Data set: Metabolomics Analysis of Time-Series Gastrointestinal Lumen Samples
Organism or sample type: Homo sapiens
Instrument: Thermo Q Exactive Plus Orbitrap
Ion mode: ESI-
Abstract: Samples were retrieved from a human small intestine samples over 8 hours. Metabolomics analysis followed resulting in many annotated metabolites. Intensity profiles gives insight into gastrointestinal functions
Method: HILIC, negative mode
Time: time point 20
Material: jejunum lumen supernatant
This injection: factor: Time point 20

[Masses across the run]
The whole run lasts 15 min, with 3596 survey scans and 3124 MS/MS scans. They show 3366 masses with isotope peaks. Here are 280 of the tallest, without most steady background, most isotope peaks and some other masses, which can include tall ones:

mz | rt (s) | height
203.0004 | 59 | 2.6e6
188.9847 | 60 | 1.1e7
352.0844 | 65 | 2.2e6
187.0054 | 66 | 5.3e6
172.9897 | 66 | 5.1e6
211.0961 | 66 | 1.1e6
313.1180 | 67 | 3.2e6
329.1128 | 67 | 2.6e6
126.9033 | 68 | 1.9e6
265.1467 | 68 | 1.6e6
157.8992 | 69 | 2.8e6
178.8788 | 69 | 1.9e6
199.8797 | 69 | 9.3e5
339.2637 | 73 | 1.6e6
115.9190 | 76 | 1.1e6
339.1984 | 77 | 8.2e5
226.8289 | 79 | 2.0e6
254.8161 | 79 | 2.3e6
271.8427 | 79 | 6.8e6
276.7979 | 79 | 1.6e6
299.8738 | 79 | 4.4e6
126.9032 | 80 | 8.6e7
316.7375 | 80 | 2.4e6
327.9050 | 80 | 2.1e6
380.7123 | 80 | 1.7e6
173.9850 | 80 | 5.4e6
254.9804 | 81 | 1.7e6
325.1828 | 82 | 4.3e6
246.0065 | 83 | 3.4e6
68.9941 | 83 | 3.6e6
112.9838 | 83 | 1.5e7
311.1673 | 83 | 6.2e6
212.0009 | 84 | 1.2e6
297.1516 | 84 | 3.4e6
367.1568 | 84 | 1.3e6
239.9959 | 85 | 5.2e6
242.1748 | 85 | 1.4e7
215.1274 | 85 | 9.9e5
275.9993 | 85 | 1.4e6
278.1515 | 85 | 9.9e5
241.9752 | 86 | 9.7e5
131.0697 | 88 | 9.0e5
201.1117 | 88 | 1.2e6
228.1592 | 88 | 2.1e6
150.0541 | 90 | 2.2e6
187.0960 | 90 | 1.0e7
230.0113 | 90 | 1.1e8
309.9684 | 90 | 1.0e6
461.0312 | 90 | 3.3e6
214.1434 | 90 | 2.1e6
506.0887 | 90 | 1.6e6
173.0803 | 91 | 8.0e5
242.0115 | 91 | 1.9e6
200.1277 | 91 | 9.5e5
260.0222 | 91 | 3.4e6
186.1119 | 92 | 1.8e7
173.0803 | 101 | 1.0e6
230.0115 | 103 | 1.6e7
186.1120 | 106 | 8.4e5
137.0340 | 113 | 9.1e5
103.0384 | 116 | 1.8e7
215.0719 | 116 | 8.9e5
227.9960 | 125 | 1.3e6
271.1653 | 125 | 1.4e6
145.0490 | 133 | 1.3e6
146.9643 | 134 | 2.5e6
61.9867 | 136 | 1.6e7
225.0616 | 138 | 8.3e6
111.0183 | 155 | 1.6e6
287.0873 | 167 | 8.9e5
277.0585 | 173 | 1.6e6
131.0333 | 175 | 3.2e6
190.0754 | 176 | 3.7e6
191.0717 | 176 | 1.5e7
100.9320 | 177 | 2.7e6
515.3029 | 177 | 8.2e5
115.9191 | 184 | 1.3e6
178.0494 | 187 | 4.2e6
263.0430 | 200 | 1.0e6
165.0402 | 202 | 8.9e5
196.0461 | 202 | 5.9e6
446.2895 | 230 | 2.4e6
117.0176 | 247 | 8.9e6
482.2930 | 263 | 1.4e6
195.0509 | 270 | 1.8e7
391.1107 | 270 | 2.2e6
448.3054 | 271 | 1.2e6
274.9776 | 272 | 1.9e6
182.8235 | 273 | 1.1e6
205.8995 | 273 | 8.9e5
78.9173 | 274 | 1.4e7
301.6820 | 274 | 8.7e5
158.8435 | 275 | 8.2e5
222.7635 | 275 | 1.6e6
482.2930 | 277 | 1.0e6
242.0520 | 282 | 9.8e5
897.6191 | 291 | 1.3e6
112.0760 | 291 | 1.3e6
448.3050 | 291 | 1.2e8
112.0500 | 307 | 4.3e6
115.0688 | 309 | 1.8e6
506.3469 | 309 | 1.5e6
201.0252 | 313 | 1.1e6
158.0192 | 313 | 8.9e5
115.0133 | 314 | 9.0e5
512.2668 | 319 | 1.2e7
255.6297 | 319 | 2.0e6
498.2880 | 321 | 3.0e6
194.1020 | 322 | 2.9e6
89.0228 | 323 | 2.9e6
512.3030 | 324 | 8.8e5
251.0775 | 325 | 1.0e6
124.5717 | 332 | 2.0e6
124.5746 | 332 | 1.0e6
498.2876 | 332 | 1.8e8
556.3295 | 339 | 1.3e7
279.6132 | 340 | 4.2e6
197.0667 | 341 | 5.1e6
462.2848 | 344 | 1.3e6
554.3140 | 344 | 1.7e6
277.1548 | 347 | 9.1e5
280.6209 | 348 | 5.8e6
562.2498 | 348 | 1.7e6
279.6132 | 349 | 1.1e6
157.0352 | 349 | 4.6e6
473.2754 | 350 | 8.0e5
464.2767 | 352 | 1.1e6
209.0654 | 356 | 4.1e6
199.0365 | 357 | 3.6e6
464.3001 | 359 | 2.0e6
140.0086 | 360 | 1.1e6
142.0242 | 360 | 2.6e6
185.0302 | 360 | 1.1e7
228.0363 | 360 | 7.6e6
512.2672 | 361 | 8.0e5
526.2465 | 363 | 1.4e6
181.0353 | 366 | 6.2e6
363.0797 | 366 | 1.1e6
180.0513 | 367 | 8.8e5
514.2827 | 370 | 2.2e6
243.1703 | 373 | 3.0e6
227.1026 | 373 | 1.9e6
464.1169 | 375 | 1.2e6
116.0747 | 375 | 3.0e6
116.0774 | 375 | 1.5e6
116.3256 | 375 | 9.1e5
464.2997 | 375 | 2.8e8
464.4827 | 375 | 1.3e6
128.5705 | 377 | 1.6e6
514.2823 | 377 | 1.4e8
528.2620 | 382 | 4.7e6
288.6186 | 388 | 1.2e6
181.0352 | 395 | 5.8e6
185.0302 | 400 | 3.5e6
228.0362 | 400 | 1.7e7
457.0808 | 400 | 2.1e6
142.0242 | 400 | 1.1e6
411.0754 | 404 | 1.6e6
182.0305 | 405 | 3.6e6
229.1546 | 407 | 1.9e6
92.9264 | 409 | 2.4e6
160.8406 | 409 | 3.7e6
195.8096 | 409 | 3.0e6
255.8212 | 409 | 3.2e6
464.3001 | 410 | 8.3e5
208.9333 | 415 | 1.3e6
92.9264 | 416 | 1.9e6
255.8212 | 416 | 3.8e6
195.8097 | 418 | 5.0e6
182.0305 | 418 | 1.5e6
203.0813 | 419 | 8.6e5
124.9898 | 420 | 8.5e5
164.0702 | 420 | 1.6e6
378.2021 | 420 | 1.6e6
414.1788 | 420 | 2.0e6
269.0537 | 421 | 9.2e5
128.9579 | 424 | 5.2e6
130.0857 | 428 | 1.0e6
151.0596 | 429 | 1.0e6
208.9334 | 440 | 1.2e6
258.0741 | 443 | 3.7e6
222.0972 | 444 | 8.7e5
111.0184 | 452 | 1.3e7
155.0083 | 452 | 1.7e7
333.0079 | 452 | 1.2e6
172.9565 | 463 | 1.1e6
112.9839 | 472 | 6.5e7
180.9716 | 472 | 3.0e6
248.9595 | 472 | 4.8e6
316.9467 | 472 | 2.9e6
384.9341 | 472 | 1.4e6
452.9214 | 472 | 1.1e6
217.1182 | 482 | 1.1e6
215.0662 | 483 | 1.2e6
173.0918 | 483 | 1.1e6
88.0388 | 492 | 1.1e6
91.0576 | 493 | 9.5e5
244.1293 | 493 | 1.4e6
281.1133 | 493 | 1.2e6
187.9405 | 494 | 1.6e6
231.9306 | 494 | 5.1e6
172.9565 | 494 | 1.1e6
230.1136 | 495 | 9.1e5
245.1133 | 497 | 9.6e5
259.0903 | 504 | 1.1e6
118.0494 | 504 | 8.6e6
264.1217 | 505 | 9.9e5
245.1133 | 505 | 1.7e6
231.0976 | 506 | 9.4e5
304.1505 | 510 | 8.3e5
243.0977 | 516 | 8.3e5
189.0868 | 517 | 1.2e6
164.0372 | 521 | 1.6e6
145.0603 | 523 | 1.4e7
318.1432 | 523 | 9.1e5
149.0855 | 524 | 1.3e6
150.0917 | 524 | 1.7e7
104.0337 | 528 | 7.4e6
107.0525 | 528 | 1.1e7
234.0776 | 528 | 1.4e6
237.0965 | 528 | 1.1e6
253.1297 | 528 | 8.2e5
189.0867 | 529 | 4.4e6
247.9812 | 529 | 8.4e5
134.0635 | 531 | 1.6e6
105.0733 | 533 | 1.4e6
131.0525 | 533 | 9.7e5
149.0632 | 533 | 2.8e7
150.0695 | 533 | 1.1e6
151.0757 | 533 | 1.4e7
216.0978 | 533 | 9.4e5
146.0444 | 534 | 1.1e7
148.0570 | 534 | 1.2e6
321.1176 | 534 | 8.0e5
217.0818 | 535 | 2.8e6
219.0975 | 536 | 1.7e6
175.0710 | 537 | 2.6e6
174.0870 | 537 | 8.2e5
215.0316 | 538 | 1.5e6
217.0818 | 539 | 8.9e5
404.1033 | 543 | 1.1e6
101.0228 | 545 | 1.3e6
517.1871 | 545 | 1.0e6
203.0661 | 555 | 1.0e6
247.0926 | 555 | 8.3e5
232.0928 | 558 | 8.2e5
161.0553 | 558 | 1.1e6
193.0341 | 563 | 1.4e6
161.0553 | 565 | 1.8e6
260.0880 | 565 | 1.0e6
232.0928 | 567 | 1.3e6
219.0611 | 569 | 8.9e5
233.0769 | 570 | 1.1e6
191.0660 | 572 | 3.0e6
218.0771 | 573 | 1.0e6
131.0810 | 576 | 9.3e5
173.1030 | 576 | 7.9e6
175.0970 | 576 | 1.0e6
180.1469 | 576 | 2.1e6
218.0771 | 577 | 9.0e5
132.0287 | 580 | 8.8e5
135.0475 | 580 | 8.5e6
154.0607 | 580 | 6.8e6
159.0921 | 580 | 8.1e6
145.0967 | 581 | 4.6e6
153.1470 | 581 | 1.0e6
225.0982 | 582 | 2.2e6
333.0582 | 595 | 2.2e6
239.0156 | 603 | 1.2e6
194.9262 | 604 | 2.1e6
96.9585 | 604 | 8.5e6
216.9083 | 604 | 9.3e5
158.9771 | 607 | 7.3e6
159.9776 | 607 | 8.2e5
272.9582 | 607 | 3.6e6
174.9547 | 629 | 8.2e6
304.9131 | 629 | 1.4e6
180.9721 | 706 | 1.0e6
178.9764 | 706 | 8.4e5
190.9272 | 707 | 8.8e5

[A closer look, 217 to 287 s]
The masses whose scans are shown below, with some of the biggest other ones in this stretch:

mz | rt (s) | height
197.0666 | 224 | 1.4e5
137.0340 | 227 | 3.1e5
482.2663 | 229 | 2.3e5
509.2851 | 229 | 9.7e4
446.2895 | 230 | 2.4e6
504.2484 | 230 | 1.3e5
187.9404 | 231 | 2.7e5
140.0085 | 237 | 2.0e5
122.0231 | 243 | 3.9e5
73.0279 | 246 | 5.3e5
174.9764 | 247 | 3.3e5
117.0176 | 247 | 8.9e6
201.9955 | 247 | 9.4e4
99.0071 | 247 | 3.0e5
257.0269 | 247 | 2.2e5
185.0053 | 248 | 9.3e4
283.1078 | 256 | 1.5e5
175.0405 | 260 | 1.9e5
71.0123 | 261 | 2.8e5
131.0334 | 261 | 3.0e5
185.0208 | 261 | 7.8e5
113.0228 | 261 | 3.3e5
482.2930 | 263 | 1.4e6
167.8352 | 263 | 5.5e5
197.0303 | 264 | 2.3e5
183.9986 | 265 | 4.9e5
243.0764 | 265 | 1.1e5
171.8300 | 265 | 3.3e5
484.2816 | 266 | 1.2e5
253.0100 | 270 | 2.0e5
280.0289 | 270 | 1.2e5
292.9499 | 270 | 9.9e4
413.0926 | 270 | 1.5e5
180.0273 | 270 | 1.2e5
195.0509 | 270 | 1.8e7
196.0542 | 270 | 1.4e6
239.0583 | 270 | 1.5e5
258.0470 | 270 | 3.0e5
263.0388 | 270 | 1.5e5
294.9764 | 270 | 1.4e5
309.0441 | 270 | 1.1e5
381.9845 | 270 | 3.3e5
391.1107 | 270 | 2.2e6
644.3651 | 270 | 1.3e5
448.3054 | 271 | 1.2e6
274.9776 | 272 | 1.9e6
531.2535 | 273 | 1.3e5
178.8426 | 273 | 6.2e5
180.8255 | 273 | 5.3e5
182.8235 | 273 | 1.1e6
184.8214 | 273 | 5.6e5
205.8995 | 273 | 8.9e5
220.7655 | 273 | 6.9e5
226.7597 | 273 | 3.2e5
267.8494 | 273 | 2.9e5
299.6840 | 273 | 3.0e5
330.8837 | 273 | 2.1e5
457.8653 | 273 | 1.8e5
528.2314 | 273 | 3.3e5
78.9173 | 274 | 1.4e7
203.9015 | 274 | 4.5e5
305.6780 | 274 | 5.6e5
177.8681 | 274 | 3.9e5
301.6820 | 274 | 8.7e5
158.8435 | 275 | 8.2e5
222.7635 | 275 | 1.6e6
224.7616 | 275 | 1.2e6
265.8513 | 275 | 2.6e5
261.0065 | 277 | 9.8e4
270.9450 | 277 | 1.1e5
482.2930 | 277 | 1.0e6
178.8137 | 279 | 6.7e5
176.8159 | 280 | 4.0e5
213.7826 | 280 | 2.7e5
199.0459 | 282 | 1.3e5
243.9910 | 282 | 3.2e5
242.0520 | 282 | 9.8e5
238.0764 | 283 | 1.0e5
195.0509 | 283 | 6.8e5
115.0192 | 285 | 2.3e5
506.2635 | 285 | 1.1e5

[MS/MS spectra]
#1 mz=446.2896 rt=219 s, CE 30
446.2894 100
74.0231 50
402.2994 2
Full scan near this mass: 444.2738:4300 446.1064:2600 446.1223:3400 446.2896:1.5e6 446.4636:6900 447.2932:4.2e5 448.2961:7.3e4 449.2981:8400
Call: Best ion formula, uncertain: C26H40NO5-. Confidence 0.62.
Ranked candidates for C26H41NO5 [M-H]-:
  7-oxo-glycolithocholate, CC(CCC(=O)NCC(=O)O)C1CCC2C3C(=O)CC4CC(O)CCC4(C)C3CCC12C: 21%
  CC(CCC(=O)NCC(=O)O)C1CCC2C3CCC4CC(=O)CCC4(C)C3CC(O)C12C (in silico): 4%
  something else: 75%
Assigned peaks:
  74.0231 = C2H4NO2-
  402.2994 = C25H40NO3- (CO2 lost)
  446.2894 = precursor

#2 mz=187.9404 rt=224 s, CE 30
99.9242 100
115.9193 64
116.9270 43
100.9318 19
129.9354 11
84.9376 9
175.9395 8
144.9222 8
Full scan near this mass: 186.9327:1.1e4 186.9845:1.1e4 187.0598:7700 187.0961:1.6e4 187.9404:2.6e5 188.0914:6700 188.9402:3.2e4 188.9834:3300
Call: Reads as inorganic or metal-containing ion. Confidence 0.80.

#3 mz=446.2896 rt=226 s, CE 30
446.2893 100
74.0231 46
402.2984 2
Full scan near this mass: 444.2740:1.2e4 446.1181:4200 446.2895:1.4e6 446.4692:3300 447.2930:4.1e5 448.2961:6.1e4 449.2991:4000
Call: Best ion formula, uncertain: C26H40NO5-. Confidence 0.62.
Ranked candidates for C26H41NO5 [M-H]-:
  7-oxo-glycolithocholate, CC(CCC(=O)NCC(=O)O)C1CCC2C3C(=O)CC4CC(O)CCC4(C)C3CCC12C: 21%
  CC(CCC(=O)NCC(=O)O)C1CCC2C3CCC4CC(=O)CCC4(C)C3CC(O)C12C (in silico): 4%
  something else: 75%
Assigned peaks:
  74.0231 = C2H4NO2-
  402.2984 = C25H40NO3- (CO2 lost)
  446.2893 = precursor

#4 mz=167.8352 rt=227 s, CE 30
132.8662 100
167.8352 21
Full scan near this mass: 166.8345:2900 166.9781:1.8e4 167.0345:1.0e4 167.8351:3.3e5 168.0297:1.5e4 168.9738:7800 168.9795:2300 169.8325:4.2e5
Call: Reads as inorganic or metal-containing ion. Confidence 0.65.

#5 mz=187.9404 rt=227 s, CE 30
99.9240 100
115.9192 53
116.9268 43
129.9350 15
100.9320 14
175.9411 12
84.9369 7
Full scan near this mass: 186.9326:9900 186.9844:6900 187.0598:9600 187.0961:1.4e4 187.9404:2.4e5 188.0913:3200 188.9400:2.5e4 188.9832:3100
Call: Reads as inorganic or metal-containing ion. Confidence 0.80.

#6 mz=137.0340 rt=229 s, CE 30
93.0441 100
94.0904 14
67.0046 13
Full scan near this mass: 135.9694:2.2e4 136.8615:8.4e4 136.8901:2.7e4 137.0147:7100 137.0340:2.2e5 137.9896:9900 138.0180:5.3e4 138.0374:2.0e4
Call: Best ion formula, uncertain: C6H5N2O2-. Confidence 0.51.
Ranked candidates for C6H6N2O2 [M-H]-:
  6-aminonicotinic acid, Nc1ccc(C(=O)O)cn1: 10%
  something else: 90%
Assigned peaks:
  93.0441 = C5H5N2- (CO2 lost)

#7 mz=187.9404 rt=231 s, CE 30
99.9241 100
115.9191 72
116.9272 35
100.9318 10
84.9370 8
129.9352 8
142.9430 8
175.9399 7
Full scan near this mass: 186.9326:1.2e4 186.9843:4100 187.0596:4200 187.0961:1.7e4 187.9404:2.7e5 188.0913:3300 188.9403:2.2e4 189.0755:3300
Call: Reads as inorganic or metal-containing ion. Confidence 0.80.

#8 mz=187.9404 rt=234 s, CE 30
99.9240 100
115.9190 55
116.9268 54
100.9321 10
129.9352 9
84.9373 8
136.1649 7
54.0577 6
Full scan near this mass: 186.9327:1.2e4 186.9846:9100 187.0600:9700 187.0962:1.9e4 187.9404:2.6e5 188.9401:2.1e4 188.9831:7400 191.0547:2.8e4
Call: Reads as inorganic or metal-containing ion. Confidence 0.80.

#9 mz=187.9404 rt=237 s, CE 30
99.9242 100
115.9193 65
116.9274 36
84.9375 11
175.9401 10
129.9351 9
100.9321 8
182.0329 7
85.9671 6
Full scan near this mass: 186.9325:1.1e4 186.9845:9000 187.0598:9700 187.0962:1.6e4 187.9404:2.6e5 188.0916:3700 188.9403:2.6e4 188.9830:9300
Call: Reads as inorganic or metal-containing ion. Confidence 0.80.

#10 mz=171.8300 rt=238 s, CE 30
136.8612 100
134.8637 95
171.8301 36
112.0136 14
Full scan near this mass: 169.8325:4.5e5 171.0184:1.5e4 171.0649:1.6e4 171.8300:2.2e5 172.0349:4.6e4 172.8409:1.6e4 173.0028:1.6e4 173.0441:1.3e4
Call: Reads as inorganic or metal-containing ion. Confidence 0.65.

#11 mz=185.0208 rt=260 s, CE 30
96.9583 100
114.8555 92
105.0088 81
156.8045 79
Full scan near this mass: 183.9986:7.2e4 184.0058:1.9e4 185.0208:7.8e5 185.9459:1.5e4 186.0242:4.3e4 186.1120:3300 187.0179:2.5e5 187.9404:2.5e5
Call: Reads as inorganic or metal-containing ion. Confidence 0.65.

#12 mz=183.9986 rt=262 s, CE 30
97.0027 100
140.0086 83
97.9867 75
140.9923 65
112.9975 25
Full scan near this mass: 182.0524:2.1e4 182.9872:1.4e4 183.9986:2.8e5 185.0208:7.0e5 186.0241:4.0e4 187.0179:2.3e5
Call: C5H2N3O5-; most likely C5H3N3O5 as [M-H]-. No structure assigned. Confidence 0.98.
Ranked candidates for C5H3N3O5 [M-H]-:
  O=C=NC1(O)C(=O)NC(=O)NC1=O (in silico): 7%
  O=C1NC(=O)C2(N1)OC(=O)NC2=O (in silico): 3%
  something else: 90%
Assigned peaks:
  97.0027 = C3HN2O2- (C2HNO3 lost)
  97.9867 = C3NO3- (C2H2N2O2 lost)
  112.9975 = C3HN2O3- (C2HNO2 lost)
  140.0086 = C4H2N3O3- (CO2 lost)
  140.9923 = C4HN2O4- (HNCO lost)

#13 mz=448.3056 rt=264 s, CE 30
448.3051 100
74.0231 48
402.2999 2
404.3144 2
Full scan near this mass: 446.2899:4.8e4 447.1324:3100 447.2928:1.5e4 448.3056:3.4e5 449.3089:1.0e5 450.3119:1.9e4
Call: Ion formula C26H42NO5-; adduct and structure open. Confidence 1.00. Class: Steroids and steroid derivatives.
Assigned peaks:
  74.0231 = C2H4NO2-
  402.2999 = C25H40NO3- (CH2O2 lost)
  448.3051 = precursor

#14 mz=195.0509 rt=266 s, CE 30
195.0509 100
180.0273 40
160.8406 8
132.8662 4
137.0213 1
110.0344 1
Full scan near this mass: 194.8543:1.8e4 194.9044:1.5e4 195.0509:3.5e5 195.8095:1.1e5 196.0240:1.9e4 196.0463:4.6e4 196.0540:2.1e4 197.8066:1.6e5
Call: Ion formula C7H7N4O3-; adduct and structure open. Confidence 1.00. Class: Imidazopyrimidines.

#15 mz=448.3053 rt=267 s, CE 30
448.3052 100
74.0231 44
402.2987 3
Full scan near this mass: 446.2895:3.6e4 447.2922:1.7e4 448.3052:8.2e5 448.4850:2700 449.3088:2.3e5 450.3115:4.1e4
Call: Ion formula C26H42NO5-; adduct and structure open. Confidence 1.00. Class: Steroids and steroid derivatives.
Assigned peaks:
  74.0231 = C2H4NO2-
  402.2987 = C25H40NO3- (CH2O2 lost)
  448.3052 = precursor

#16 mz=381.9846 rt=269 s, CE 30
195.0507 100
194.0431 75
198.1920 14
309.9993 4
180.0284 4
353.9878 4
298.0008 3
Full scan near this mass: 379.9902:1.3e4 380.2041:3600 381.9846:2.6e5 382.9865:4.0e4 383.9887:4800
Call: Tentative formulas, best first: C14H10NO8P2-, score 0.13. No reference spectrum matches.

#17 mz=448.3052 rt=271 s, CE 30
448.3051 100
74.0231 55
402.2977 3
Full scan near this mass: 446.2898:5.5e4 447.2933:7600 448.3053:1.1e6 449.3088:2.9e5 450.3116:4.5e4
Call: Ion formula C26H42NO5-; adduct and structure open. Confidence 1.00. Class: Steroids and steroid derivatives.
Assigned peaks:
  74.0231 = C2H4NO2-
  402.2977 = C25H40NO3- (CH2O2 lost)
  448.3051 = precursor

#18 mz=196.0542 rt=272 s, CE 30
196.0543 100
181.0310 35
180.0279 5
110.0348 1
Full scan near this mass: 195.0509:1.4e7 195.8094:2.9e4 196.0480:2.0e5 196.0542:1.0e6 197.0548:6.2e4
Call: Ion formula C7H7N4O3-; adduct and structure open. The selected precursor is its M+1 isotope peak.

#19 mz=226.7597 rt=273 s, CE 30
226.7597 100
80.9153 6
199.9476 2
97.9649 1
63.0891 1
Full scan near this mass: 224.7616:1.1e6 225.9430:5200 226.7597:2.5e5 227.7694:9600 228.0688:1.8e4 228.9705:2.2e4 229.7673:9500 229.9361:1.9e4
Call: Reads as inorganic or metal-containing ion. Confidence 0.65.

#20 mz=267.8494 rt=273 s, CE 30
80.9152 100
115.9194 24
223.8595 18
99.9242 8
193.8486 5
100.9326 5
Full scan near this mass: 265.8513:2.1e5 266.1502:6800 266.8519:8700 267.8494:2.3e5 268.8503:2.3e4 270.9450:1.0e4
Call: Reads as inorganic or metal-containing ion. Confidence 0.80.

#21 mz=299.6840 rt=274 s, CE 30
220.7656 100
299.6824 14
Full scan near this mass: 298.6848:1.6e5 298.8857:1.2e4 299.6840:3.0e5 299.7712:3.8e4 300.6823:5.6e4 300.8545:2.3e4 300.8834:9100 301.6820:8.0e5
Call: Reads as inorganic or metal-containing ion. Confidence 0.65.

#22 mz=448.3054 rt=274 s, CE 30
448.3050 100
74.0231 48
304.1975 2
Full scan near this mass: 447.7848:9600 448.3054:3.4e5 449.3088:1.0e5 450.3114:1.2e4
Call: Ion formula C26H42NO5-; adduct and structure open. Confidence 0.98. Class: Steroids and steroid derivatives.
Assigned peaks:
  74.0231 = C2H4NO2-
  448.3050 = precursor

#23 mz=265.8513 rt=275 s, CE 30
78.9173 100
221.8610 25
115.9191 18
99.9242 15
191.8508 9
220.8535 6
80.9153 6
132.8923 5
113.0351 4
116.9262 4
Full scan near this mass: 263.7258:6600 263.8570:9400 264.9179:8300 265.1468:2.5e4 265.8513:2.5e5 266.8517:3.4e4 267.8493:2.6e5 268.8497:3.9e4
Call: Reads as inorganic or metal-containing ion. Confidence 0.80.

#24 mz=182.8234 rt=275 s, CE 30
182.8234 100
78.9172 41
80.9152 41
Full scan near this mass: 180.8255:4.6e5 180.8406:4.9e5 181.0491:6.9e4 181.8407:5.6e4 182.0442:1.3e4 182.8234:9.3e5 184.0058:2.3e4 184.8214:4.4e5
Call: Reads as inorganic or metal-containing ion. Confidence 0.80.

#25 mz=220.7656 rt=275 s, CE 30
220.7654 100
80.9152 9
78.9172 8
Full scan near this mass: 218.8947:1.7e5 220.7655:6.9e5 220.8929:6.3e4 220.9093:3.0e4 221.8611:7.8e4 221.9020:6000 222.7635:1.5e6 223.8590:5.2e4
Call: Reads as inorganic or metal-containing ion. This scan alone may not settle the call. Confidence 0.78.

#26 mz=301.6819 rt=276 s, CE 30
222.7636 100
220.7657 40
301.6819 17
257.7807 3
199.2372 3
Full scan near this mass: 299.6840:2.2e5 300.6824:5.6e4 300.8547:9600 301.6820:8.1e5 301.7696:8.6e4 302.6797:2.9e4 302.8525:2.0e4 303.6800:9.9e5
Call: Reads as inorganic or metal-containing ion. Confidence 0.80.

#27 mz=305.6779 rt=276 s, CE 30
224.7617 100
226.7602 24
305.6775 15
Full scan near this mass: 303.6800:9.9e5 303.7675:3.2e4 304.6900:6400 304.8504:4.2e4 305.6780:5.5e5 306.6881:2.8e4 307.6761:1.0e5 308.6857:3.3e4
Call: Reads as inorganic or metal-containing ion. This scan alone may not settle the call. Confidence 0.78.

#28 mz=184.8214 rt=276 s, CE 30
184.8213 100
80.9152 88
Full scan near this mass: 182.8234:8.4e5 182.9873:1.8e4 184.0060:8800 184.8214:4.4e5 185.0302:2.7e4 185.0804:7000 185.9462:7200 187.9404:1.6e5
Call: Reads as inorganic or metal-containing ion. Confidence 0.65.

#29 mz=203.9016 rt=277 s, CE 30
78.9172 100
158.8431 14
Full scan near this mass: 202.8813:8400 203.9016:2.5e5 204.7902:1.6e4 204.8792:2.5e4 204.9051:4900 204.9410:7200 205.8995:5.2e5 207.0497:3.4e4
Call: Reads as inorganic or metal-containing ion. Confidence 0.65.

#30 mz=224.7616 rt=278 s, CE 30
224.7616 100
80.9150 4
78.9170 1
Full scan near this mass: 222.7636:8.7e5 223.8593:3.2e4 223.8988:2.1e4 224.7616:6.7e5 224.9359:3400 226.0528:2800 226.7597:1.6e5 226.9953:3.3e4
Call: Reads as inorganic or metal-containing ion. This scan alone may not settle the call. Confidence 0.78.

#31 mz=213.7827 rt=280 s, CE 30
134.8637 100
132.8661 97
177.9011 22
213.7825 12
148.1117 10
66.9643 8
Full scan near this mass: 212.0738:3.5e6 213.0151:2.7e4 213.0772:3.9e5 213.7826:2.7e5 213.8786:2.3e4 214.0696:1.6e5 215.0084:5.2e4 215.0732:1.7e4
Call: Reads as inorganic or metal-containing ion. Confidence 0.80.

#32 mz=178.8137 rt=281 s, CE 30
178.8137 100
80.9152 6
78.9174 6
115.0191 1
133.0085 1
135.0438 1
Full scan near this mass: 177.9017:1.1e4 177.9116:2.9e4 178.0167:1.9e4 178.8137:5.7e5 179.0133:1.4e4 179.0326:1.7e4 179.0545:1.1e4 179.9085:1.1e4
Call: Reads as inorganic or metal-containing ion. This scan alone may not settle the call. Confidence 0.78.

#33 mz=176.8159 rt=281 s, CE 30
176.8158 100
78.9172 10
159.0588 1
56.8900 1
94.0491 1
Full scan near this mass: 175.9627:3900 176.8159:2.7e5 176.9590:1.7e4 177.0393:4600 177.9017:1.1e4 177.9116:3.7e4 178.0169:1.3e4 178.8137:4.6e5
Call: Reads as inorganic or metal-containing ion. Confidence 0.65.

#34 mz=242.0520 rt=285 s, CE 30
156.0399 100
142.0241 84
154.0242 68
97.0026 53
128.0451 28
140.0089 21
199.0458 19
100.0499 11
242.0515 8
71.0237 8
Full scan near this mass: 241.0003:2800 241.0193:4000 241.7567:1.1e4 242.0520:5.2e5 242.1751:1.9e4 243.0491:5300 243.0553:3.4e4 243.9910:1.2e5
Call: Best ion formula, uncertain: C7H8N5O5-. Confidence 0.79.
Assigned peaks:
  71.0237 = C2H3N2O-
  97.0026 = C3HN2O2-
  100.0499 = C3H6N3O-
  128.0451 = C4H6N3O2-
  140.0089 = C4H2N3O3-
  142.0241 = C4H4N3O3-
  154.0242 = C5H4N3O3- (C2H4N2O2 lost)
  156.0399 = C5H6N3O3- (C2H2N2O2 lost)
  199.0458 = C6H7N4O4- (HNCO lost)
  242.0515 = precursor

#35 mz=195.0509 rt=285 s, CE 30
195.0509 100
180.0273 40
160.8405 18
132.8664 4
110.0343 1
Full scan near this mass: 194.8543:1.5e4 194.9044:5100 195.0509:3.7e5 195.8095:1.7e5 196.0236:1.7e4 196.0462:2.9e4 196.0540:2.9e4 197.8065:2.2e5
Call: C7H7N4O3-; most likely C7H8N4O3 as [M-H]-. No structure assigned. Confidence 0.99.
Ranked candidates for C7H8N4O3 [M-H]-:
  1,7-dimethyluric acid, Cn1c(=O)[nH]c2[nH]c(=O)n(C)c2c1=O: 36%
  1,3-dimethyluric acid, Cn1c(=O)c2[nH]c(=O)[nH]c2n(C)c1=O: 13%
  6,8-dihydroxy-3,7-dimethylpurin-2-one, Cn1c(=O)[nH]c(=O)c2c1[nH]c(=O)n2C: 7%
  something else: 44%

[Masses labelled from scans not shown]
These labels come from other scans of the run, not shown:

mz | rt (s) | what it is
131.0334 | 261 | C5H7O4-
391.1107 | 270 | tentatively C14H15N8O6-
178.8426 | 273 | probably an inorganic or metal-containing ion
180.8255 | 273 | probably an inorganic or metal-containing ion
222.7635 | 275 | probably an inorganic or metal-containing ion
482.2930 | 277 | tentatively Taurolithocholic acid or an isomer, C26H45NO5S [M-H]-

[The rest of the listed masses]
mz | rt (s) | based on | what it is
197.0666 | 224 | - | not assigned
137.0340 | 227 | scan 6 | tentatively C6H5N2O2-
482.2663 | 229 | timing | probably [M+Cl]- of the molecule that gives 446.2895 (tentatively C26H41NO5)
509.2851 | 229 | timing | probably [M+NO3]- of the molecule that gives 446.2895 (tentatively C26H41NO5)
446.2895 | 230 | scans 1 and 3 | tentatively C26H40NO5-, which with 482.2663 and 509.2851 fits [M-H]- of C26H41NO5
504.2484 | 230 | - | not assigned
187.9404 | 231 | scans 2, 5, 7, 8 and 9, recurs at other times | probably an inorganic or metal-containing ion (perhaps background, or a peak's tail)
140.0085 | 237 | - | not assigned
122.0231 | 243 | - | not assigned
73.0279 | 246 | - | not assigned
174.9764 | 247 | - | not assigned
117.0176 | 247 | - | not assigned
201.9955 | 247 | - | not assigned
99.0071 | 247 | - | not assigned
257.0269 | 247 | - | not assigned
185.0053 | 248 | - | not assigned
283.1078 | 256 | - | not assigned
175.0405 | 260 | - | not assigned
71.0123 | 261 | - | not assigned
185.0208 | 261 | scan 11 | probably an inorganic or metal-containing ion
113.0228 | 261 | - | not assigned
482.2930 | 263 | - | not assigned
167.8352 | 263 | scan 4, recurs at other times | probably an inorganic or metal-containing ion (perhaps background, or a peak's tail)
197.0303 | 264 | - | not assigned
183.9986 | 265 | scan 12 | probably C5H3N3O5 [M-H]-
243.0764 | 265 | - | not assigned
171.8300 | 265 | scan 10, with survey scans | probably an isotope peak of 169.8325
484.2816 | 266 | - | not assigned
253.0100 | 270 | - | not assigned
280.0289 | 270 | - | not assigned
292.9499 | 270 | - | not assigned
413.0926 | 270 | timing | probably [2M+Na-2H]- of the molecule that gives 195.0509 (C7H8N4O3)
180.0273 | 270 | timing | probably an in-source fragment of the molecule that gives 195.0509 (C7H8N4O3)
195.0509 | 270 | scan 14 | C7H7N4O3-, which with 258.0470, 263.0388, 309.0441, 413.0926 and 180.0273 fits [M-H]- of C7H8N4O3
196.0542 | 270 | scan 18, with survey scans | probably an isotope peak of 195.0509
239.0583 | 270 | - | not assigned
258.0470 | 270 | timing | probably [M+NO3]- of the molecule that gives 195.0509 (C7H8N4O3)
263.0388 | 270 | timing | probably [M-H+HCOONa]- of the molecule that gives 195.0509 (C7H8N4O3)
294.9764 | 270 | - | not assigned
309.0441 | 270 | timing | probably [M+CF3COO]- of the molecule that gives 195.0509 (C7H8N4O3)
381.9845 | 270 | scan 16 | not assigned
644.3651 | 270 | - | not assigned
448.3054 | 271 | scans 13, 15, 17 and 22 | C26H42NO5-
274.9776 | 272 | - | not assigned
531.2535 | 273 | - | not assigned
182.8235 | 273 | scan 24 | probably an inorganic or metal-containing ion
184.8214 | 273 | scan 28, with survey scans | probably an isotope peak of 182.8235
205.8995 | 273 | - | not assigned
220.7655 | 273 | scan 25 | probably an inorganic or metal-containing ion
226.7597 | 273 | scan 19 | probably an inorganic or metal-containing ion
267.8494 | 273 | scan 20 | probably an inorganic or metal-containing ion
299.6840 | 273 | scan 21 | probably an inorganic or metal-containing ion
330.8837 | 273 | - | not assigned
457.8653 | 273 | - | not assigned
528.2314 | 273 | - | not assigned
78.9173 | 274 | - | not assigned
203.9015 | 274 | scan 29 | probably an inorganic or metal-containing ion
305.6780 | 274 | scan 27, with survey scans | probably an isotope peak of 303.6800
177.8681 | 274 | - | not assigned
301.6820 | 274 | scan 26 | probably an inorganic or metal-containing ion
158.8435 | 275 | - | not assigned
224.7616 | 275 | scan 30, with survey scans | probably an isotope peak of 222.7635
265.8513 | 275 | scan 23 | probably an inorganic or metal-containing ion
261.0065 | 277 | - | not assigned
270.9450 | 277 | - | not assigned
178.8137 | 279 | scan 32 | probably an inorganic or metal-containing ion
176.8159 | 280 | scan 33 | probably an inorganic or metal-containing ion
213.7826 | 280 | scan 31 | probably an inorganic or metal-containing ion
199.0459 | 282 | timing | probably an in-source fragment of the molecule that gives 242.0520 (tentatively C7H8N5O5-)
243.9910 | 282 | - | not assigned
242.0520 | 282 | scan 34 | tentatively C7H8N5O5-
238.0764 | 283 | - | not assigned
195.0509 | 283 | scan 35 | probably C7H8N4O3 [M-H]-
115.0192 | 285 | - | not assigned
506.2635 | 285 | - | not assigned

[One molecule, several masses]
- At 230 s, 3 masses probably come from one molecule, C26H41NO5: 446.2895 [M-H]-, 482.2663 [M+Cl]- and 509.2851 [M+NO3]-.
- At 270 s, 6 masses probably come from one molecule, C7H8N4O3: 195.0509 [M-H]-, 258.0470 [M+NO3]-, 263.0388 [M-H+HCOONa]-, 309.0441 [M+CF3COO]-, 413.0926 [2M+Na-2H]- and 180.0273 fragment.